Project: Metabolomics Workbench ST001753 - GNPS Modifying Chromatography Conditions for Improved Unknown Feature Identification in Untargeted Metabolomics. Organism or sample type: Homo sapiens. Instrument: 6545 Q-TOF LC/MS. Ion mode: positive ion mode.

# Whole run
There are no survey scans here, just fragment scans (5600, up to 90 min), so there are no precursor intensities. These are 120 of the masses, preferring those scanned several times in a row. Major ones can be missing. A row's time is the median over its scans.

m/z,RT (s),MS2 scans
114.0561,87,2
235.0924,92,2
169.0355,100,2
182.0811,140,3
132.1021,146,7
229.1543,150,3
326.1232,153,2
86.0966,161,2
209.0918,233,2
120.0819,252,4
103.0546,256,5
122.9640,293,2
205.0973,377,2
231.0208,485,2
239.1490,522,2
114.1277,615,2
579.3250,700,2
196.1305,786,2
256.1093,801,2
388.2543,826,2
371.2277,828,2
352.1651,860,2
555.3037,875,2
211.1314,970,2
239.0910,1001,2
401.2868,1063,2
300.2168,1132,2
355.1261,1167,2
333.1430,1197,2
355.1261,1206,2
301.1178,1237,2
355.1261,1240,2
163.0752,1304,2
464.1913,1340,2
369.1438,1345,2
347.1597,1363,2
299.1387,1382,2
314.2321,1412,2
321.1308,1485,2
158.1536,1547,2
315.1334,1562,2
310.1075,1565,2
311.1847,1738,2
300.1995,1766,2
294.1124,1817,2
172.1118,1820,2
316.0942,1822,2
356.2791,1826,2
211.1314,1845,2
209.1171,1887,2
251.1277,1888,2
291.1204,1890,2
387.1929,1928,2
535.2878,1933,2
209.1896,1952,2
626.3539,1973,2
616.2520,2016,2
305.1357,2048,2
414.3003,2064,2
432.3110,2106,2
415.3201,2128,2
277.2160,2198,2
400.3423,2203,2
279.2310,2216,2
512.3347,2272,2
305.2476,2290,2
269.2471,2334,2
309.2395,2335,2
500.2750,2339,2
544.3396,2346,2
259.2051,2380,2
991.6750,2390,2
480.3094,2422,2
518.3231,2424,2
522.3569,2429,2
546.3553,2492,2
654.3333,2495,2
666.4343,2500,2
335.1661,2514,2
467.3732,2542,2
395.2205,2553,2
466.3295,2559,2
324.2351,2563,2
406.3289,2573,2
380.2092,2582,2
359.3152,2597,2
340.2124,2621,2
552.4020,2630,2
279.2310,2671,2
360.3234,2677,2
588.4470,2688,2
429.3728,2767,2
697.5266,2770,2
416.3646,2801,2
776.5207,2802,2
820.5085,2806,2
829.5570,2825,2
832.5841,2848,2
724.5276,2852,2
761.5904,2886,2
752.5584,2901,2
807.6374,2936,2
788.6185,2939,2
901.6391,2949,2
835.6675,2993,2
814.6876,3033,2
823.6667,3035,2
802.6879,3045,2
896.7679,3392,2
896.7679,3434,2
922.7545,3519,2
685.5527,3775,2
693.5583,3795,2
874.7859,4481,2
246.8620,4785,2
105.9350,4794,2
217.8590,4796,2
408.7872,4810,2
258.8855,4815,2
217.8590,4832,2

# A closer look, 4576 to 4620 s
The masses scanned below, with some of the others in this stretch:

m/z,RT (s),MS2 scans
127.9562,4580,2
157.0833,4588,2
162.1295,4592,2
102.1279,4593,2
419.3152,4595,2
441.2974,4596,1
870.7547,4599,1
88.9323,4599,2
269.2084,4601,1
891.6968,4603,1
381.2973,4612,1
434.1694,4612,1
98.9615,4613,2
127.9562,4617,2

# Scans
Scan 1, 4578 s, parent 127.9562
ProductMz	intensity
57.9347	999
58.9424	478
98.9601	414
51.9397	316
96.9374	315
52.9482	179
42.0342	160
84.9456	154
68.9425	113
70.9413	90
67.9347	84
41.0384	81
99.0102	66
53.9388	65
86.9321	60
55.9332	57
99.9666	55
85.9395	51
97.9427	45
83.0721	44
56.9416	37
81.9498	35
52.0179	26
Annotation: Likely inorganic or metal-containing ion.

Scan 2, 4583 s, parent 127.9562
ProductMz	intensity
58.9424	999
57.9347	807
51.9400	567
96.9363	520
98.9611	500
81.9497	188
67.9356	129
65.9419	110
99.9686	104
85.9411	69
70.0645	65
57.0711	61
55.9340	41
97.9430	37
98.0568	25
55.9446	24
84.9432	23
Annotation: Likely inorganic or metal-containing ion.

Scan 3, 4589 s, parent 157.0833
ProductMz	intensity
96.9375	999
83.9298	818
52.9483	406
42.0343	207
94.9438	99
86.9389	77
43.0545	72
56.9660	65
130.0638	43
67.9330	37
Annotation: Likely inorganic or metal-containing ion.

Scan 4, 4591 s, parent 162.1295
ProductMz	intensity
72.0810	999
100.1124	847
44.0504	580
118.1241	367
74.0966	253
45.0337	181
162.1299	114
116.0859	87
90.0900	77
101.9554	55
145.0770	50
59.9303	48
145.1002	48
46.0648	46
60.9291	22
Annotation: Small ions: 100.1124 C6H14N+, 74.0966 C4H12N+, 72.0810 C4H10N+, 44.0504 C2H6N+. Formula: undetermined. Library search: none.

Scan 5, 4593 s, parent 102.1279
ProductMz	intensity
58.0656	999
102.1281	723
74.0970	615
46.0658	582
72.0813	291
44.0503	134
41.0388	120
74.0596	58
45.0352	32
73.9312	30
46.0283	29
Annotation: Tentatively Triethylamine, CCN(CC)CC or a related isomer (C6H15N, [M+H]+). Likely class: Organonitrogen compounds.
Peaks: 41.0388: C3H5+; 44.0503: C2H6N+ (C4H10 lost); 46.0658: C2H8N+ (C4H8 lost); 58.0656: C3H8N+ (C3H8 lost); 72.0813: C4H10N+ (C2H6 lost); 74.0970: C4H12N+ (C2H4 lost); 102.1281: precursor
Ranked candidates for C6H15N [M+H]+: Triethylamine, CCN(CC)CC 0.47; not listed 0.53

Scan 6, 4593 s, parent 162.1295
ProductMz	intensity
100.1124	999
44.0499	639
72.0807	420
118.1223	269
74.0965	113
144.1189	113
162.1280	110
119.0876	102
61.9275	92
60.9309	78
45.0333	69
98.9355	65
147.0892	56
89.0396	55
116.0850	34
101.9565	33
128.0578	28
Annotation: Neutral losses: H2O to 144.1189. Small ions: 100.1124 C6H14N+, 89.0396 C7H5+, 74.0965 C4H12N+, 72.0807 C4H10N+, 44.0499 C2H6N+. Formula: undetermined. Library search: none.

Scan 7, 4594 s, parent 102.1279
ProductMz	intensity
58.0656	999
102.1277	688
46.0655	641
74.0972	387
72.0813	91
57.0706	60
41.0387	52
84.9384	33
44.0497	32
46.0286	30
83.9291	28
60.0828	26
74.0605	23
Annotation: Tentatively Triethylamine, CCN(CC)CC or a related isomer (C6H15N, [M+H]+). Likely class: Organonitrogen compounds.
Peaks: 41.0387: C3H5+; 46.0655: C2H8N+ (C4H8 lost); 57.0706: C4H9+ (C2H7N lost); 58.0656: C3H8N+ (C3H8 lost); 72.0813: C4H10N+ (C2H6 lost); 74.0972: C4H12N+ (C2H4 lost); 102.1277: precursor
Ranked candidates for C6H15N [M+H]+: Triethylamine, CCN(CC)CC 0.48; not listed 0.52

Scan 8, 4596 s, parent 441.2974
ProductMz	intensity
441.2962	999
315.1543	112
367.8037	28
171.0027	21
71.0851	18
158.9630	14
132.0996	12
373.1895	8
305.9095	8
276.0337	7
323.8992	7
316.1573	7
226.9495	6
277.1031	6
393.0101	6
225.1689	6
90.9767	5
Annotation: Composition C26H42NaO4+; not identified further. Likely class: Benzene and substituted derivatives.
Peaks: 71.0851: C5H11+; 315.1543: C17H24NaO4+; 441.2962: precursor
Ranked candidates for C26H42O4 [M+Na]+: Diisononyl phthalate, CC(C)CCCCCCOC(=O)c1ccccc1C(=O)OCCCCCCC(C)C 0.23; Bis(3,5,5-trimethylhexyl) phthalate, CC(CCOC(=O)c1ccccc1C(=O)OCCC(C)CC(C)(C)C)CC(C)(C)C 0.08; bis(2-ethylheptyl) benzene-1,2-dicarboxylate, CCCCCC(CC)COC(=O)c1ccccc1C(=O)OCC(CC)CCCCC 0.05; CCCCCCCCCOC(=O)c1ccccc1C(=O)OCC(C)CCC(C)CC 0.04; bis(2,5-dimethylheptyl) benzene-1,2-dicarboxylate, CCC(C)CCC(C)COC(=O)c1ccccc1C(=O)OCC(C)CCC(C)CC 0.04; not listed 0.56

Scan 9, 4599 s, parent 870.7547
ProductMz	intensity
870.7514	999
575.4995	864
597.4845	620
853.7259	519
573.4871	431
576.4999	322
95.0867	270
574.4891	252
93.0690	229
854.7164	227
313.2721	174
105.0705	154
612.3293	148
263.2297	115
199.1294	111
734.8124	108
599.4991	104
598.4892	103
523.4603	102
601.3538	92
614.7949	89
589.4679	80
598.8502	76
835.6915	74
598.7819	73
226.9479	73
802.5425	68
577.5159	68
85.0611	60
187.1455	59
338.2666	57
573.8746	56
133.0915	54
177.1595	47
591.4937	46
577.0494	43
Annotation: Composition C55H100NO6+; not identified further. Likely class: Glycerolipids.
Peaks: 93.0690: C7H9+; 95.0867: C7H11+; 105.0705: C8H9+; 313.2721: C19H37O3+; 338.2666: C20H36NO3+; 573.4871: C37H65O4+; 575.4995: C37H67O4+; 577.5159: C37H69O4+; 591.4937: C37H67O5+; 597.4845: C39H65O4+; 599.4991: C39H67O4+; 853.7259: C55H97O6+ (NH3 lost); 854.7164: C54H96NO6+ (CH4 lost); 870.7514: precursor

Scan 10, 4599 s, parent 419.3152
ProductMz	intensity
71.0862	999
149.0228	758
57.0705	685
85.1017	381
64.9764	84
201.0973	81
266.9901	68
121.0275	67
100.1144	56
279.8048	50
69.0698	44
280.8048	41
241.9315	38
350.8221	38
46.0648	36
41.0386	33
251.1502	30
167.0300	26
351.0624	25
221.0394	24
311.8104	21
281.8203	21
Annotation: Neutral formula C26H42O4 ([M+H]+); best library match Diisononyl phthalate, SMILES C(CCCCCC(C)C)OC(=O)c1ccccc1C(=O)OCCCCCCC(C)C. Could also be Maxacalcitol (C=C1C(=CC=C2CCCC3(C)C2CCC3C(C)OCCC(C)(C)O)CC(O)CC1O). (Benzene and substituted derivatives).
Peaks: 57.0705: C4H9+; 71.0862: C5H11+; 85.1017: C6H13+; 121.0275: C7H5O2+; 149.0228: C8H5O3+

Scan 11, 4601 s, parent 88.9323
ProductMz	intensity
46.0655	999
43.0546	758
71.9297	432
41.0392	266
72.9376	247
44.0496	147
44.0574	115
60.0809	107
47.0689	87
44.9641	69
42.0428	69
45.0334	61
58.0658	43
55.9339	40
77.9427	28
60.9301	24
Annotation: Reads as iron adduct ion (FeHO2+).

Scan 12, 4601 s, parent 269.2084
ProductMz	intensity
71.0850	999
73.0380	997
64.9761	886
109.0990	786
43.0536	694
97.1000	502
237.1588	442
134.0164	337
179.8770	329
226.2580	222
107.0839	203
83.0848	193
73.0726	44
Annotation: Small ions: 97.1000 C7H13+, 83.0848 C6H11+, 71.0850 C5H11+, 43.0536 C3H7+. Formula: undetermined. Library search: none.

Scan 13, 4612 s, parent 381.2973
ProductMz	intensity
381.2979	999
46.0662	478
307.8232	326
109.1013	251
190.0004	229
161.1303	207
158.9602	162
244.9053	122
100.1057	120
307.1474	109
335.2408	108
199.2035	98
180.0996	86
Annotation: Small ions: 109.1013 C8H13+, 46.0662 C2H8N+. Formula: undetermined. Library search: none.

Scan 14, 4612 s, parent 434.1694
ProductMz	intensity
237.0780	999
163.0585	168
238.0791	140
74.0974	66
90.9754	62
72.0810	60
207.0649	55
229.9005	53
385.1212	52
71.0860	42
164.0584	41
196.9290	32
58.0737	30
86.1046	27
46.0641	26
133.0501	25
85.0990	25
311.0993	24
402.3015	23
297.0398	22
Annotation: Small ions: 74.0974 C4H12N+, 72.0810 C4H10N+. Formula: undetermined. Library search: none.

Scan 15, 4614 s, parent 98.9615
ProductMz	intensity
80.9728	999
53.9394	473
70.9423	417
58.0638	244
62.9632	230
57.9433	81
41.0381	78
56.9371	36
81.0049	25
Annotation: Likely inorganic or metal-containing ion.

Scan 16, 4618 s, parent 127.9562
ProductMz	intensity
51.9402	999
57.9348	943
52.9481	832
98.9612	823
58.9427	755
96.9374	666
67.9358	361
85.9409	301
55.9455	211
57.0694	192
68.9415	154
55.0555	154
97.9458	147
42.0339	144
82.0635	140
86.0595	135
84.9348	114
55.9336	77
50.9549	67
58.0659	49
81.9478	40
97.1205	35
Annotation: Likely inorganic or metal-containing ion.

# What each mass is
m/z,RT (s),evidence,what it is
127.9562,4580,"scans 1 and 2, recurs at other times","probably an inorganic or metal-containing ion (perhaps background, or a peak's tail)"
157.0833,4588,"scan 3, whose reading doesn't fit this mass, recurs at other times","no label (perhaps background, or a peak's tail)"
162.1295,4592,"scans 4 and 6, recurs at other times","no label (perhaps background, or a peak's tail)"
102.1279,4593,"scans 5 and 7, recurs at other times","tentatively Triethylamine or an isomer, C6H15N [M+H]+, usually a lab contaminant (perhaps background, or a peak's tail)"
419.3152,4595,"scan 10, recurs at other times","putatively Diisononyl phthalate or an isomer, C26H42O4 [M+H]+, usually a lab contaminant (perhaps background, or a peak's tail)"
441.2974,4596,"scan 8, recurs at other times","C26H42NaO4+ (perhaps background, or a peak's tail)"
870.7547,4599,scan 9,C55H100NO6+
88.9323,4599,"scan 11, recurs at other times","probably an iron adduct ion (perhaps background, or a peak's tail)"
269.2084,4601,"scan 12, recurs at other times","no label (perhaps background, or a peak's tail)"
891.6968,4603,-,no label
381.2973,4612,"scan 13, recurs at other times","no label (perhaps background, or a peak's tail)"
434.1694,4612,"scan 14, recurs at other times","no label (perhaps background, or a peak's tail)"
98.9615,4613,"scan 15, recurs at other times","probably an inorganic or metal-containing ion (perhaps background, or a peak's tail)"
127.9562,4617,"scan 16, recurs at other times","probably an inorganic or metal-containing ion (perhaps background, or a peak's tail)"